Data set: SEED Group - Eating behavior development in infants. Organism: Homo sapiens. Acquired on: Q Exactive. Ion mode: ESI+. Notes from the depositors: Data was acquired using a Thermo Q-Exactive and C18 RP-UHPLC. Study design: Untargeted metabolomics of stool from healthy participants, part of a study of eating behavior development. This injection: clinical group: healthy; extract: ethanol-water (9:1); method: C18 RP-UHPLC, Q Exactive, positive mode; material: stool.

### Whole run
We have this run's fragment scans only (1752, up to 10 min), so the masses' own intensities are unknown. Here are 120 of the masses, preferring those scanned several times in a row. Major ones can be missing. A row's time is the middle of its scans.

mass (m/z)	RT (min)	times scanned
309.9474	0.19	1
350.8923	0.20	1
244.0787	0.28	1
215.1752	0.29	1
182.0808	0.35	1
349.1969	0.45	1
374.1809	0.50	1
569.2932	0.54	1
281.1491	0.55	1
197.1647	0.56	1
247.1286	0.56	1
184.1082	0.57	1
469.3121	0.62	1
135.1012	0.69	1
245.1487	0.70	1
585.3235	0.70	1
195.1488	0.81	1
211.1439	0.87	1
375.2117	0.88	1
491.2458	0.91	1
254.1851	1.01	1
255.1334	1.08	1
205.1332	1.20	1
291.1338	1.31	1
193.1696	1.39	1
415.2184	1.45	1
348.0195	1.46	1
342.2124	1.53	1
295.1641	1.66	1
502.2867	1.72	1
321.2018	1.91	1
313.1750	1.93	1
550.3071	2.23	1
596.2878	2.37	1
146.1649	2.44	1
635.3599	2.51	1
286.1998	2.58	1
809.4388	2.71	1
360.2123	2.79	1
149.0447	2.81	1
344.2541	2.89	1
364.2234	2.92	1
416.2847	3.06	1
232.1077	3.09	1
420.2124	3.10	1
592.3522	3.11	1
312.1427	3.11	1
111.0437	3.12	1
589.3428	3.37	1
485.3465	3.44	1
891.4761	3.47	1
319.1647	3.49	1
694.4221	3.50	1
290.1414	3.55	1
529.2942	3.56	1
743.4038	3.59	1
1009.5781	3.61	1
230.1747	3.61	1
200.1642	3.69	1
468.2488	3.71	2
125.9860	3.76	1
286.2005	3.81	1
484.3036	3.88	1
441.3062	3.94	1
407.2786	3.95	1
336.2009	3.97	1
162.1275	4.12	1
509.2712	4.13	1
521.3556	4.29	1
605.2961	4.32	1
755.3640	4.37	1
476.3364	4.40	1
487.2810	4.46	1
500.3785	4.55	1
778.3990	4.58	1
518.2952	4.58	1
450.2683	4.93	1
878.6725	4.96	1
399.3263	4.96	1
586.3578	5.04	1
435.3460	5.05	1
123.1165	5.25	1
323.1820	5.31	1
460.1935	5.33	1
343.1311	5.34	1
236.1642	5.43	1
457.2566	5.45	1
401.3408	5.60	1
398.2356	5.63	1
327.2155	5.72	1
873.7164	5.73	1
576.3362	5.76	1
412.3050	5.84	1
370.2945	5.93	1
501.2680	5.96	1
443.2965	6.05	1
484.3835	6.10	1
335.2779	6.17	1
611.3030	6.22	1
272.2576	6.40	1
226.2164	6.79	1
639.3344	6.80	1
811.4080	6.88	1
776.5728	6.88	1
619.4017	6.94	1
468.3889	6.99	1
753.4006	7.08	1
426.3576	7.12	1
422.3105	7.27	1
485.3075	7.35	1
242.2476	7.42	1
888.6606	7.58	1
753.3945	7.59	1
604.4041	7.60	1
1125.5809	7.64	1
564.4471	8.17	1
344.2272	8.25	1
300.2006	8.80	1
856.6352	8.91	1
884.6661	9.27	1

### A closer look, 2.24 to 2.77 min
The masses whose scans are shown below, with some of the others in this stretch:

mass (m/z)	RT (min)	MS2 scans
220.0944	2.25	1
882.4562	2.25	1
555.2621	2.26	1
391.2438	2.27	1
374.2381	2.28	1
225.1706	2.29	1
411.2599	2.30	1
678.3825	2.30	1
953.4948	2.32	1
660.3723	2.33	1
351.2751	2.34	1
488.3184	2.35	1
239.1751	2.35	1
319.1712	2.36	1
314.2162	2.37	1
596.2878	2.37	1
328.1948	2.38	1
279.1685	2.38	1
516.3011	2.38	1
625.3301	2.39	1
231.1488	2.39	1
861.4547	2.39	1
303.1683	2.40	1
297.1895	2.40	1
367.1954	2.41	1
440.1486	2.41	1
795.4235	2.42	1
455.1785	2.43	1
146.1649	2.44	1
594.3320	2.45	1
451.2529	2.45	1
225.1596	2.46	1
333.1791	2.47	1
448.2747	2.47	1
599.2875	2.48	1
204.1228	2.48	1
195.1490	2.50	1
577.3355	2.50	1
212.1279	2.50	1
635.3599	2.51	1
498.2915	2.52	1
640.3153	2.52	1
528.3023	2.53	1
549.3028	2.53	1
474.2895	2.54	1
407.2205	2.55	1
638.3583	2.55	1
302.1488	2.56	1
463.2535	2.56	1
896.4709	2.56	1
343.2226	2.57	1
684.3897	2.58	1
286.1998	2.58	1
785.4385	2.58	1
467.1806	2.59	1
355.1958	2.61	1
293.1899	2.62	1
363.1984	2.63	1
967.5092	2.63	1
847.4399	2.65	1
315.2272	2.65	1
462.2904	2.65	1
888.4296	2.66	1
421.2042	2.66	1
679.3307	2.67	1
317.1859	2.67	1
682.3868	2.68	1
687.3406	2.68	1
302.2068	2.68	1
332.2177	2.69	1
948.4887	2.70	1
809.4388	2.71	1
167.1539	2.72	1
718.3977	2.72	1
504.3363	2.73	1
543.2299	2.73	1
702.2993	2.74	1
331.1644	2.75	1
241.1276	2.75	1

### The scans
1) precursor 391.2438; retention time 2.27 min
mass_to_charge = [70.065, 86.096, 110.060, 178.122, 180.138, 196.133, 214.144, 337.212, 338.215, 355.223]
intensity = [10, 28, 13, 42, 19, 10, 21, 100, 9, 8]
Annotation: Ion C18H35N2O7+, likely [M+H]+ of C18H34N2O7; structure open. (p = 0.94). Class: Carboxylic acids and derivatives.
Annotated peaks: 355.223 C18H31N2O5+ (2 H2O lost); 337.212 C18H29N2O4+ (3 H2O lost); 214.144 C11H20NO3+; 196.133 C11H18NO2+; 180.138 C11H18NO+; 178.122 C11H16NO+; 110.060 C6H8NO+; 86.096 C5H12N+; 70.065 C4H8N+

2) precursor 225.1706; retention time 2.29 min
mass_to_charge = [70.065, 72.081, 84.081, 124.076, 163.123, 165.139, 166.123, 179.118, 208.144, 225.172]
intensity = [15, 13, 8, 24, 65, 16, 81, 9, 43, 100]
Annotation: Ion C11H21N4O+, likely [M+H]+ of C11H20N4O; structure open. (p = 0.80).
Annotated peaks: 225.172 C11H21N4O+ precursor; 208.144 C11H18N3O+ (NH3 lost); 179.118 C10H15N2O+ (CH6N2 lost); 166.123 C10H16NO+ (CH5N3 lost); 165.139 C10H17N2+ (CH4N2O lost); 163.123 C10H15N2+ (CH6N2O lost); 124.076 C7H10NO+; 84.081 C5H10N+; 72.081 C4H10N+; 70.065 C4H8N+

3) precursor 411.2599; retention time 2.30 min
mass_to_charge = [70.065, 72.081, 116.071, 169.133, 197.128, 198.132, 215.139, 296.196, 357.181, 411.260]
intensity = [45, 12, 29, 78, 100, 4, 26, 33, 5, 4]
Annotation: Ion C20H35N4O5+, likely [M+H]+ of C20H34N4O5; structure open. (p = 1.00). Class: Polypeptides.
Ranked candidates for C20H34N4O5 [M+H]+: CC(C)C(N)C(=O)N1CCCC1C(=O)NC(C(=O)N1CCCC1C(=O)O)C(C)C (in silico) (21%); Pro-Val-Val-Pro, CC(C)C(NC(=O)C1CCCN1)C(=O)NC(C(=O)N1CCCC1C(=O)O)C(C)C (4%); not listed (75%)
Annotated peaks: 411.260 C20H35N4O5+ precursor; 296.196 C15H26N3O3+; 215.139 C10H19N2O3+; 197.128 C10H17N2O2+; 169.133 C9H17N2O+; 116.071 C5H10NO2+; 72.081 C4H10N+; 70.065 C4H8N+

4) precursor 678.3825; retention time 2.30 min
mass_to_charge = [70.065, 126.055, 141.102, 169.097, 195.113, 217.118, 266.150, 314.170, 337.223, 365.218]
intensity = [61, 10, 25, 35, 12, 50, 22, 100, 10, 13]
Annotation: Ion C32H52N7O9+, likely [M+H]+ of C32H51N7O9; structure open. (p = 0.98). Class: Polypeptides.
Ranked candidates for C32H51N7O9 [M+H]+: CC(N)C(=O)N1CCCC1C(=O)N1CCCC1C(=O)NC(C(=O)N1CCCC1C(=O)N1CCCC1C(=O)NC(C(=O)O)C(C)O)C(C)C (in silico) (17%); not listed (83%)
Annotated peaks: 314.170 C14H24N3O5+; 266.150 C13H20N3O3+; 217.118 C9H17N2O4+; 195.113 C10H15N2O2+; 169.097 C8H13N2O2+; 141.102 C7H13N2O+; 126.055 C6H8NO2+; 70.065 C4H8N+

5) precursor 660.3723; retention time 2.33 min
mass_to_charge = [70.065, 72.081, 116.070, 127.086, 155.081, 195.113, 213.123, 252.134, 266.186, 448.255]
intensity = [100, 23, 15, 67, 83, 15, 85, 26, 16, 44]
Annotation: Ion C32H50N7O8+, likely [M+H]+ of C32H49N7O8; structure open. (p = 0.93). Class: Polypeptides.
Ranked candidates for C32H49N7O8 [M+H]+: CC(C)C(NC(=O)C1CCCN1C(=O)C1CCCN1C(=O)C1CCCN1C(=O)CN)C(=O)N1CCCC1C(=O)N1CCCC1C(=O)O (in silico) (17%); not listed (83%)
Annotated peaks: 448.255 C22H34N5O5+; 266.186 C14H24N3O2+; 252.134 C12H18N3O3+; 213.123 C10H17N2O3+; 195.113 C10H15N2O2+; 155.081 C7H11N2O2+; 127.086 C6H11N2O+; 116.070 C5H10NO2+; 72.081 C4H10N+; 70.065 C4H8N+

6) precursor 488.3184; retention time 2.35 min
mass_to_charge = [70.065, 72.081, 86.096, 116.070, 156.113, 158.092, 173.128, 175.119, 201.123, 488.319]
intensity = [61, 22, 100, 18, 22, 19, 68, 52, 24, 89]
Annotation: Small ions: 173.128 C8H17N2O2+, 158.092 C6H12N3O2+, 156.113 C7H14N3O+, 116.070 C5H10NO2+, 86.096 C5H12N+, 72.081 C4H10N+, 70.065 C4H8N+. Possible markers: 86.096 (leucine or isoleucine immonium), 70.065 (proline immonium).

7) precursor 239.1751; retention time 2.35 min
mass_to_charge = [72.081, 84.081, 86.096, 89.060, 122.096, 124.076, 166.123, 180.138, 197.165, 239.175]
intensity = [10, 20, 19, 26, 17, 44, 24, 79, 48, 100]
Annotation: Ion formula C13H23N2O2+; adduct and structure open. (p = 0.98).
Annotated peaks: 239.175 C13H23N2O2+ precursor; 197.165 C11H21N2O+ (C2H2O lost); 180.138 C11H18NO+ (C2H5NO lost); 166.123 C10H16NO+ (C3H7NO lost); 124.076 C7H10NO+; 122.096 C8H12N+; 86.096 C5H12N+; 84.081 C5H10N+; 72.081 C4H10N+

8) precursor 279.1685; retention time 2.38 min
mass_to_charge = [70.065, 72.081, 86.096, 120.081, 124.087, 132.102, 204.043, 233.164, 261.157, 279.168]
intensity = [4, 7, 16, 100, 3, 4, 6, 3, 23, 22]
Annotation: Tentative: H-Phe-Leu-OH (C15H22N2O3, [M+H]+), CC(C)CC(NC(=O)C(N)Cc1ccccc1)C(=O)O, or a close isomer. The spectrum does not separate it from Phenylalanylisoleucine (CCC(C)C(NC(=O)C(N)Cc1ccccc1)C(=O)O). Belongs to Organic acids and derivatives > Carboxylic acids and derivatives.
Annotated peaks: 279.168 C15H23N2O3+ precursor; 233.164 C14H21N2O+ (CH2O2 lost); 132.102 C6H14NO2+; 120.081 C8H10N+; 86.096 C5H12N+; 72.081 C4H10N+; 70.065 C4H8N+

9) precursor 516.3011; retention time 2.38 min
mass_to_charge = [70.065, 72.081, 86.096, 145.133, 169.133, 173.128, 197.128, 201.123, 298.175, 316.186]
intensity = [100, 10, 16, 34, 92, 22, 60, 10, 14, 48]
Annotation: Ion C23H42N5O8+, likely [M+H]+ of C23H41N5O8; structure open. (p = 0.98). Class: Polypeptides.
Annotated peaks: 316.186 C14H26N3O5+; 298.175 C14H24N3O4+; 201.123 C9H17N2O3+; 197.128 C10H17N2O2+; 173.128 C8H17N2O2+; 169.133 C9H17N2O+; 145.133 C7H17N2O+; 86.096 C5H12N+; 72.081 C4H10N+; 70.065 C4H8N+

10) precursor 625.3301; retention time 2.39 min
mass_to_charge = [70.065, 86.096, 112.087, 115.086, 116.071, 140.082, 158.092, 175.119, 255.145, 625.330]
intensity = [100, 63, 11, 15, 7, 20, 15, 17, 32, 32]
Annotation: Tentative composition C30H46N6NaO7+. Another ion of the same compound would help confirm this. (p = 0.68).
Annotated peaks: 625.330 C30H46N6NaO7+ precursor; 175.119 C6H15N4O2+; 158.092 C6H12N3O2+; 140.082 C6H10N3O+; 116.071 C5H10NO2+; 115.086 C5H11N2O+; 112.087 C5H10N3+; 86.096 C5H12N+; 70.065 C4H8N+

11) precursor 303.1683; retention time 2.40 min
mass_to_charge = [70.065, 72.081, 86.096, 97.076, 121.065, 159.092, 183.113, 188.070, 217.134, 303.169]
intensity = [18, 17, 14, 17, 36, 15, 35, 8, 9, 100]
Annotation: Tentative composition C17H23N2O3+. This scan alone may not settle the call. (p = 0.64).
Annotated peaks: 303.169 C17H23N2O3+ precursor; 217.134 C13H17N2O+ (C4H6O2 lost); 188.070 C11H10NO2+; 183.113 C9H15N2O2+; 159.092 C10H11N2+; 121.065 C8H9O+; 97.076 C5H9N2+; 86.096 C5H12N+; 72.081 C4H10N+; 70.065 C4H8N+

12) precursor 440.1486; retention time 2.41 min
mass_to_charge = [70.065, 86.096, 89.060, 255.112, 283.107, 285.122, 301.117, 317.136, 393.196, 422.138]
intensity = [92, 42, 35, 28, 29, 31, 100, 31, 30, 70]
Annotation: Precursor loses H2O to 422.138. Tentative formulas, best first: C19H26N3O7S+ 0.51. The first would be C19H25N3O7S as [M+H]+. Under C19H26N3O7S+: peaks explained: 422.138 C19H24N3O6S+, 301.117 C16H17N2O4+, 285.122 C16H17N2O3+, 283.107 C16H15N2O3+, 255.112 C15H15N2O2+, 89.060 C4H9O2+, 86.096 C5H12N+, 70.065 C4H8N+.

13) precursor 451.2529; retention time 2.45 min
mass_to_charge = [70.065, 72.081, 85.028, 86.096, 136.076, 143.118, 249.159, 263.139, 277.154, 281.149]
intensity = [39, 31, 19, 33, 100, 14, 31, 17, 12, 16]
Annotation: Ion C22H35N4O6+, likely [M+H]+ of C22H34N4O6; structure open. (p = 0.94). Class: Polypeptides.
Ranked candidates for C22H34N4O6 [M+H]+: CC(C)CC(NC(=O)C(N)Cc1ccc(O)cc1)C(=O)NCC(=O)NC(C(=O)O)C(C)C (in silico) (8%); CCC(C)C(NC(=O)C(N)Cc1ccc(O)cc1)C(=O)NCC(=O)NC(C(=O)O)C(C)C (in silico) (4%); not listed (88%)
Annotated peaks: 281.149 C14H21N2O4+; 277.154 C15H21N2O3+; 263.139 C14H19N2O3+; 249.159 C14H21N2O2+; 143.118 C7H15N2O+; 136.076 C8H10NO+; 86.096 C5H12N+; 85.028 C4H5O2+; 72.081 C4H10N+; 70.065 C4H8N+

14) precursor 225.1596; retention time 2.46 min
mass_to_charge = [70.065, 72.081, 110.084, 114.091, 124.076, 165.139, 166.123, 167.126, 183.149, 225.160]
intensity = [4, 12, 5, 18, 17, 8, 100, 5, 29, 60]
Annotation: Ion C12H21N2O2+, likely [M+H]+ of C12H20N2O2; structure open. (p = 0.85).
Annotated peaks: 225.160 C12H21N2O2+ precursor; 183.149 C10H19N2O+ (C2H2O lost); 166.123 C10H16NO+ (C2H5NO lost); 165.139 C10H17N2+ (C2H4O2 lost); 124.076 C7H10NO+; 114.091 C6H12NO+; 72.081 C4H10N+; 70.065 C4H8N+

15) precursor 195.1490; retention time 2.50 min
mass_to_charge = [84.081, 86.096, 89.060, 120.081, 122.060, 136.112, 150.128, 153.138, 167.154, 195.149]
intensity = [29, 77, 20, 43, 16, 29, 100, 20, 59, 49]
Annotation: Ion formula C11H19N2O+; adduct and structure open. (p = 0.97).
Annotated peaks: 195.149 C11H19N2O+ precursor; 167.154 C10H19N2+ (CO lost); 153.138 C9H17N2+ (C2H2O lost); 150.128 C10H16N+ (CH3NO lost); 136.112 C9H14N+ (C2H5NO lost); 122.060 C7H8NO+ (C4H11N lost); 120.081 C8H10N+ (C3H9NO lost); 86.096 C5H12N+; 84.081 C5H10N+

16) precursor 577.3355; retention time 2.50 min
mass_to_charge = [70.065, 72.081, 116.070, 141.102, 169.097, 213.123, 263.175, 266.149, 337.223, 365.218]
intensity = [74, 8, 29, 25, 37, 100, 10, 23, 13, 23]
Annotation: Ion C28H45N6O7+, likely [M+H]+ of C28H44N6O7; structure open. (p = 0.96). Class: Polypeptides.
Ranked candidates for C28H44N6O7 [M+H]+: CC(N)C(=O)N1CCCC1C(=O)N1CCCC1C(=O)NC(C(=O)N1CCCC1C(=O)N1CCCC1C(=O)O)C(C)C (in silico) (19%); not listed (81%)
Annotated peaks: 365.218 C18H29N4O4+; 266.149 C13H20N3O3+; 263.175 C15H23N2O2+; 213.123 C10H17N2O3+; 169.097 C8H13N2O2+; 141.102 C7H13N2O+; 116.070 C5H10NO2+; 72.081 C4H10N+; 70.065 C4H8N+

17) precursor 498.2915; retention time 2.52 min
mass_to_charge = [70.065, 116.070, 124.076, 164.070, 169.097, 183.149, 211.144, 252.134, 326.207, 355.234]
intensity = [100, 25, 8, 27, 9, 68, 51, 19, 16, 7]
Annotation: Ion C23H40N5O7+, likely [M+H]+ of C23H39N5O7; structure open. (p = 0.98). Class: Polypeptides.
Annotated peaks: 355.234 C17H31N4O4+; 326.207 C16H28N3O4+; 252.134 C12H18N3O3+; 211.144 C11H19N2O2+; 183.149 C10H19N2O+; 169.097 C8H13N2O2+; 164.070 C9H10NO2+; 124.076 C7H10NO+; 116.070 C5H10NO2+; 70.065 C4H8N+

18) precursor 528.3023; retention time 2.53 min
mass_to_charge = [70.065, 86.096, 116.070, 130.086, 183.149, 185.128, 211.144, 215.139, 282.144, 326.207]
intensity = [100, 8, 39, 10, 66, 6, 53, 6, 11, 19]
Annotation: Ion C24H42N5O8+, likely [M+H]+ of C24H41N5O8; structure open. (p = 1.00).
Annotated peaks: 326.207 C16H28N3O4+; 282.144 C13H20N3O4+; 215.139 C10H19N2O3+; 211.144 C11H19N2O2+; 185.128 C9H17N2O2+; 183.149 C10H19N2O+; 130.086 C6H12NO2+; 116.070 C5H10NO2+; 86.096 C5H12N+; 70.065 C4H8N+

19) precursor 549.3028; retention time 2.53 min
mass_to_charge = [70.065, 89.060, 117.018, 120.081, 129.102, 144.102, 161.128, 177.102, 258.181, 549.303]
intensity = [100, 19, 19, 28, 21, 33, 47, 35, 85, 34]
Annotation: Small ions: 161.128 C7H17N2O2+, 144.102 C7H14NO2+, 129.102 C6H13N2O+, 120.081 C8H10N+, 89.060 C4H9O2+, 70.065 C4H8N+. Possible markers: 120.081 (phenylalanine immonium), 89.060 (polyethylene glycol unit), 70.065 (proline immonium). Tentative formulas, best first: C26H41N6O7+ 0.13.

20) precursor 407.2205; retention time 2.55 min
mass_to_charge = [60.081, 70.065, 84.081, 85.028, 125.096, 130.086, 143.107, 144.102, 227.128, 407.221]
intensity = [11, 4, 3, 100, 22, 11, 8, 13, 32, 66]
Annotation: Ion C18H35N2O6S+, likely [M+H]+ of C18H34N2O6S; structure open. (p = 0.92).
Ranked candidates for C18H34N2O6S [M+H]+: CCCCCC(CC(=O)OC(CC(=O)[O-])C[N+](C)(C)C)SCC(N)C(=O)O (in silico) (19%); not listed (81%)
Annotated peaks: 407.221 C18H35N2O6S+ precursor; 227.128 C12H19O4+; 144.102 C7H14NO2+; 143.107 C8H15O2+; 130.086 C6H12NO2+; 125.096 C8H13O+; 85.028 C4H5O2+; 60.081 C3H10N+

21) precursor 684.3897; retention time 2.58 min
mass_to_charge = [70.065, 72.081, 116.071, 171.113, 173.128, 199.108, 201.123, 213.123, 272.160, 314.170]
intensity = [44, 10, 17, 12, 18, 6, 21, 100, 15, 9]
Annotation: Small ions: 173.128 C8H17N2O2+, 171.113 C8H15N2O2+, 116.071 C5H10NO2+, 72.081 C4H10N+, 70.065 C4H8N+. Possible markers: 70.065 (proline immonium).

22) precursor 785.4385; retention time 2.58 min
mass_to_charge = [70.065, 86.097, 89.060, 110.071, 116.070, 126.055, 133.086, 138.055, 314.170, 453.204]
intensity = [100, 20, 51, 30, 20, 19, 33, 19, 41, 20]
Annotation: Small ions: 138.055 C7H8NO2+, 126.055 C6H8NO2+, 116.070 C5H10NO2+, 110.071 C5H8N3+, 89.060 C4H9O2+, 86.097 C5H12N+, 70.065 C4H8N+. Possible markers: 110.071 (histidine immonium), 89.060 (polyethylene glycol unit), 86.097 (leucine or isoleucine immonium).

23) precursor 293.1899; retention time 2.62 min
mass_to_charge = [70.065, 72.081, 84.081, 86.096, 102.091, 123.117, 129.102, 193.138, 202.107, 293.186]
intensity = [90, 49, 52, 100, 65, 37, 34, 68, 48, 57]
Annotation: Small ions: 129.102 C6H13N2O+, 123.117 C9H15+, 102.091 C5H12NO+, 86.096 C5H12N+, 84.081 C5H10N+, 72.081 C4H10N+, 70.065 C4H8N+. Possible markers: 86.096 (leucine or isoleucine immonium), 84.081 (lysine or pipecolate immonium), 70.065 (proline immonium).

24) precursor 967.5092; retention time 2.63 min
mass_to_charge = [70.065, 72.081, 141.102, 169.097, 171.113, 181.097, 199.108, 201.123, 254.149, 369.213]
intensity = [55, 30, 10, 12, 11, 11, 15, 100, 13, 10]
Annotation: Small ions: 171.113 C8H15N2O2+, 169.097 C8H13N2O2+, 141.102 C7H13N2O+, 72.081 C4H10N+, 70.065 C4H8N+. Possible markers: 70.065 (proline immonium).

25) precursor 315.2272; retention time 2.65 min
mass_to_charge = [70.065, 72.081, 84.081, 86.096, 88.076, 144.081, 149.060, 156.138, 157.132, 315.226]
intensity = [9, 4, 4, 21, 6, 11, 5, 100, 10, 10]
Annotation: Ion C16H31N2O4+, likely [M+H]+ of C16H30N2O4; structure open. (p = 0.95). Class: Carboxylic acids and derivatives.
Annotated peaks: 315.226 C16H31N2O4+ precursor; 156.138 C9H18NO+; 149.060 C9H9O2+; 144.081 C10H10N+; 88.076 C4H10NO+; 86.096 C5H12N+; 84.081 C5H10N+; 72.081 C4H10N+; 70.065 C4H8N+

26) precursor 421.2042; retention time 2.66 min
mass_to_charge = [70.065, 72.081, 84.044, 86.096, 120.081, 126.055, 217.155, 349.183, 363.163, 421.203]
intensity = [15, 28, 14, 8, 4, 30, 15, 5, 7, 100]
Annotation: Small ions: 126.055 C6H8NO2+, 120.081 C8H10N+, 86.096 C5H12N+, 84.044 C4H6NO+, 72.081 C4H10N+, 70.065 C4H8N+. Possible markers: 86.096 (leucine or isoleucine immonium), 84.044 (glutamate or glutamine fragment), 70.065 (proline immonium).

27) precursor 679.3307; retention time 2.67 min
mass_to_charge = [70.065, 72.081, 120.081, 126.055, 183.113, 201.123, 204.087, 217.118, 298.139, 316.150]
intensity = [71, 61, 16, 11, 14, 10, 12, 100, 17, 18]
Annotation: Small ions: 126.055 C6H8NO2+, 120.081 C8H10N+, 72.081 C4H10N+, 70.065 C4H8N+. Possible markers: 120.081 (phenylalanine immonium), 70.065 (proline immonium).

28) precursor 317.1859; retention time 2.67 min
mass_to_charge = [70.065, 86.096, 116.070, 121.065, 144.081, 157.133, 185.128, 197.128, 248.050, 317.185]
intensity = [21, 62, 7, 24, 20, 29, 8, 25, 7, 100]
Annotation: Small ions: 144.081 C10H10N+, 121.065 C8H9O+, 116.070 C5H10NO2+, 86.096 C5H12N+, 70.065 C4H8N+. Possible markers: 86.096 (leucine or isoleucine immonium), 70.065 (proline immonium). Tentative formulas, best first: C18H25N2O3+ 0.47.

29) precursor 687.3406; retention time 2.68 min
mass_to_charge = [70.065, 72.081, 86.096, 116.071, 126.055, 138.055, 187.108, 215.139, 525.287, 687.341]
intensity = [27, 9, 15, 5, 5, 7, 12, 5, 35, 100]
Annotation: Precursor loses C6H10O5 to 525.287. Small ions: 138.055 C7H8NO2+, 126.055 C6H8NO2+, 116.071 C5H10NO2+, 86.096 C5H12N+, 72.081 C4H10N+, 70.065 C4H8N+. Possible markers: 86.096 (leucine or isoleucine immonium), 70.065 (proline immonium).

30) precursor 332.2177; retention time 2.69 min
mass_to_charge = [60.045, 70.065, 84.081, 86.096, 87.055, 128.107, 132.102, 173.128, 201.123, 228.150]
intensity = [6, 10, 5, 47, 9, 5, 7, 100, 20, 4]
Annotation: Ion C15H30N3O5+, likely [M+H]+ of C15H29N3O5; structure open. (p = 0.97). Class: Carboxylic acids and derivatives.
Ranked candidates for C15H29N3O5 [M+H]+: Ser-Ile-Ile, CCC(C)C(NC(=O)C(NC(=O)C(N)CO)C(C)CC)C(=O)O (16%); Ser-Ile-Leu, CCC(C)C(NC(=O)C(N)CO)C(=O)NC(CC(C)C)C(=O)O (10%); Ser-Leu-Leu, CC(C)CC(NC(=O)C(CC(C)C)NC(=O)C(N)CO)C(=O)O (4%); Ser-Leu-Ile, CCC(C)C(NC(=O)C(CC(C)C)NC(=O)C(N)CO)C(=O)O (4%); not listed (66%)
Annotated peaks: 201.123 C9H17N2O3+; 173.128 C8H17N2O2+; 132.102 C6H14NO2+; 128.107 C7H14NO+; 87.055 C3H7N2O+; 86.096 C5H12N+; 84.081 C5H10N+; 70.065 C4H8N+; 60.045 C2H6NO+

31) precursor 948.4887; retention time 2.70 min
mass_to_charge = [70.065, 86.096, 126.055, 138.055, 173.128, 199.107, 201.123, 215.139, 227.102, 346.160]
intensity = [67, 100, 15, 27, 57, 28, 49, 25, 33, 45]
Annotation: Small ions: 173.128 C8H17N2O2+, 138.055 C7H8NO2+, 86.096 C5H12N+, 70.065 C4H8N+. Possible markers: 86.096 (leucine or isoleucine immonium), 70.065 (proline immonium).

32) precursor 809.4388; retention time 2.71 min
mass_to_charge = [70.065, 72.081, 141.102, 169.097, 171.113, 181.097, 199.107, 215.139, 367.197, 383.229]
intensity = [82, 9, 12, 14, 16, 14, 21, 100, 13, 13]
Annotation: Small ions: 171.113 C8H15N2O2+, 169.097 C8H13N2O2+, 141.102 C7H13N2O+, 72.081 C4H10N+, 70.065 C4H8N+. Possible markers: 70.065 (proline immonium).

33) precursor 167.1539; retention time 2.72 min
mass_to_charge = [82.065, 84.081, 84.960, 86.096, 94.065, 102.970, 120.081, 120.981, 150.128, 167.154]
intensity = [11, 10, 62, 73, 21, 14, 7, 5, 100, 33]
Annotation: Ion formula C10H19N2+; adduct and structure open. (p = 1.00).
Annotated peaks: 167.154 C10H19N2+ precursor; 150.128 C10H16N+ (NH3 lost); 94.065 C6H8N+ (C4H11N lost); 86.096 C5H12N+ (C5H7N lost); 84.081 C5H10N+ (C5H9N lost); 82.065 C5H8N+ (C5H11N lost)

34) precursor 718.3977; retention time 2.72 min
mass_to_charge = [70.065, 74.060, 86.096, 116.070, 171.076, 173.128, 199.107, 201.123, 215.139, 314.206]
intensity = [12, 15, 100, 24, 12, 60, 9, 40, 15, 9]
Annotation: Small ions: 173.128 C8H17N2O2+, 171.076 C7H11N2O3+, 116.070 C5H10NO2+, 86.096 C5H12N+, 74.060 C3H8NO+, 70.065 C4H8N+. Possible markers: 86.096 (leucine or isoleucine immonium).

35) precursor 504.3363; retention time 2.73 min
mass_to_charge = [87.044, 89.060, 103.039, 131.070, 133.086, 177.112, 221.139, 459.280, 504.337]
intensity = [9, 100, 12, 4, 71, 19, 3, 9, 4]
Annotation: [M+NH4]+ of C22H46O11; best candidate, uncertain: CCOCCOCCOCCOCCOCCOCCOCCOCCOCCOCCO. (p = 0.64). Class: Organooxygen compounds.
Ranked candidates for C22H46O11 [M+NH4]+: CCOCCOCCOCCOCCOCCOCCOCCOCCOCCOCCO (64%); OCCOCCOCCOCCOCCCCOCCOCCOCCOCCOCCO (3%); not listed (33%)
Annotated peaks: 504.337 C22H50NO11+ precursor; 459.280 C20H43O11+ (C2H7N lost); 177.112 C8H17O4+; 133.086 C6H13O3+; 103.039 C4H7O3+; 89.060 C4H9O2+; 87.044 C4H7O2+

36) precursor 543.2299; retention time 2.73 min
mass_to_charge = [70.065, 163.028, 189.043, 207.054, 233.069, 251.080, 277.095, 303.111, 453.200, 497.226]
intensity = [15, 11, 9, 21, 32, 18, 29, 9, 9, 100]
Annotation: Tentative composition C26H36N2NaO9+. Another ion of the same compound would help confirm this. (p = 0.65).
Annotated peaks: 497.226 C25H34N2NaO7+ (CH2O2 lost); 303.111 C17H16N2NaO2+; 277.095 C15H14N2NaO2+; 251.080 C13H12N2NaO2+; 233.069 C13H10N2NaO+; 189.043 C11H6N2Na+; 70.065 C4H8N+

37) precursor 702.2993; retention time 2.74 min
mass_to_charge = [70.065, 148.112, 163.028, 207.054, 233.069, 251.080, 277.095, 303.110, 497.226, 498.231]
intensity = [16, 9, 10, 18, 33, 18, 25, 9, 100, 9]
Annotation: Small ions: 148.112 C10H14N+, 70.065 C4H8N+. Possible markers: 70.065 (proline immonium).

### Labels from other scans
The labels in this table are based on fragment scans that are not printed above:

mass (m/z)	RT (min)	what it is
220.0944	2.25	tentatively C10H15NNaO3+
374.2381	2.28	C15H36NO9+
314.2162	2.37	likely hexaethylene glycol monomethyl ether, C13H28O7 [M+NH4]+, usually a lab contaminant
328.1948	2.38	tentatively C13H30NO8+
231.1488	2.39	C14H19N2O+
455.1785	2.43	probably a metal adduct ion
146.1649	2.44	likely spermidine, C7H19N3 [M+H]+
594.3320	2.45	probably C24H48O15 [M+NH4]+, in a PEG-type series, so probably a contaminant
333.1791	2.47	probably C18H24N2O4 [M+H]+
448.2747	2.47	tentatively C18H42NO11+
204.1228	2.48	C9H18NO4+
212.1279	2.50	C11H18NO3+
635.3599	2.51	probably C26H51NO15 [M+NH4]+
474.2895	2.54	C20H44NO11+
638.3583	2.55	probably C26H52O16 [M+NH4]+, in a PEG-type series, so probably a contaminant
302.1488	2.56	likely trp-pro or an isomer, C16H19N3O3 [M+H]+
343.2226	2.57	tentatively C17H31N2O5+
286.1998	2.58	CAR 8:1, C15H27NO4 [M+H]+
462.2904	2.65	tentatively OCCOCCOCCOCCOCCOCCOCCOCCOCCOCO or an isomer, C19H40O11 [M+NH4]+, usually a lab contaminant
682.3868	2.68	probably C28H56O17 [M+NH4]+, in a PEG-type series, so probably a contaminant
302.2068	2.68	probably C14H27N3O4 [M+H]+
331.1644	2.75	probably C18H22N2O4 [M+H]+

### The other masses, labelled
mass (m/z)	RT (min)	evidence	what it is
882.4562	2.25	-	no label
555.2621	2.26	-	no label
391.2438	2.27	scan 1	probably C18H34N2O7 [M+H]+
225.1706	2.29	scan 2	probably C11H20N4O [M+H]+
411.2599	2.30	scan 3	probably C20H34N4O5 [M+H]+
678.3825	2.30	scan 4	probably C32H51N7O9 [M+H]+
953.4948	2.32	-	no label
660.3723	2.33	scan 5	probably C32H49N7O8 [M+H]+
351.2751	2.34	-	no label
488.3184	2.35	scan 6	no label
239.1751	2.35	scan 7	C13H23N2O2+
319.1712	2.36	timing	probably [M+Na]+ of the molecule that gives 314.2162 (likely hexaethylene glycol monomethyl ether), usually a lab contaminant
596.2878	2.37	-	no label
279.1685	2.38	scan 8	tentatively H-Phe-Leu-OH or an isomer, C15H22N2O3 [M+H]+
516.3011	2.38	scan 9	probably C23H41N5O8 [M+H]+
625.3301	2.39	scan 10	tentatively C30H46N6NaO7+
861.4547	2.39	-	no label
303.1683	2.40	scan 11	tentatively C17H23N2O3+
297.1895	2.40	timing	probably [M+H]+ of the molecule that gives 314.2162 (likely hexaethylene glycol monomethyl ether), usually a lab contaminant
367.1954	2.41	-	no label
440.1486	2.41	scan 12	no label
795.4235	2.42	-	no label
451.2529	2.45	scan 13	probably C22H34N4O6 [M+H]+
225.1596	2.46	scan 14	probably C12H20N2O2 [M+H]+
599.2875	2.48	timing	probably [M+Na]+ of the molecule that gives 594.3320 (C24H48O15), in a PEG-type series, so probably a contaminant
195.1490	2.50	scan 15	C11H19N2O+
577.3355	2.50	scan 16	probably C28H44N6O7 [M+H]+
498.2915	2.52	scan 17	probably C23H39N5O7 [M+H]+
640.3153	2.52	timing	probably [M+Na]+ of the molecule that gives 635.3599 (C26H51NO15)
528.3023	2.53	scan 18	probably C24H41N5O8 [M+H]+
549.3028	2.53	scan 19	no label
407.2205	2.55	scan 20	probably C18H34N2O6S [M+H]+
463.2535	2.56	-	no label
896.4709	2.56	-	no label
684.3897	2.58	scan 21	no label
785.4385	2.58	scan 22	no label
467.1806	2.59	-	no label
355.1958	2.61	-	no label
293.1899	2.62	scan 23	no label
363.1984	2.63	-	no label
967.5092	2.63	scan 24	no label
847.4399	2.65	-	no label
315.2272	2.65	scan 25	probably C16H30N2O4 [M+H]+
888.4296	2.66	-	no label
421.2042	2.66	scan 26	no label
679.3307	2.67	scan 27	no label
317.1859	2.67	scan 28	no label
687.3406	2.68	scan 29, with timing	probably [M+Na]+ of the molecule that gives 682.3868 (C28H56O17), in a PEG-type series, so probably a contaminant
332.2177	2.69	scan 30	probably C15H29N3O5 [M+H]+
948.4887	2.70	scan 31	no label
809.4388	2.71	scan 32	no label
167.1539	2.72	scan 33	C10H19N2+
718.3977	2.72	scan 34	no label
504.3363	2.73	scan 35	tentatively CCOCCOCCOCCOCCOCCOCCOCCOCCOCCOCCO, C22H46O11 [M+NH4]+, usually a lab contaminant
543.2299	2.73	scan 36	tentatively C26H36N2NaO9+
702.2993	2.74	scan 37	no label
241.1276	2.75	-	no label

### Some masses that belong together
- At 2.37 min, 3 masses probably come from one molecule, likely hexaethylene glycol monomethyl ether (C13H28O7), usually a lab contaminant: 314.2162 [M+NH4]+, 297.1895 [M+H]+ and 319.1712 [M+Na]+.
- At 2.45 min, 2 masses probably come from one molecule, C24H48O15, in a PEG-type series, so probably a contaminant: 594.3320 [M+NH4]+ and 599.2875 [M+Na]+.
- At 2.51 min, 2 masses probably come from one molecule, C26H51NO15: 635.3599 [M+NH4]+ and 640.3153 [M+Na]+.
- At 2.68 min, 2 masses probably come from one molecule, C28H56O17, in a PEG-type series, so probably a contaminant: 682.3868 [M+NH4]+ and 687.3406 [M+Na]+.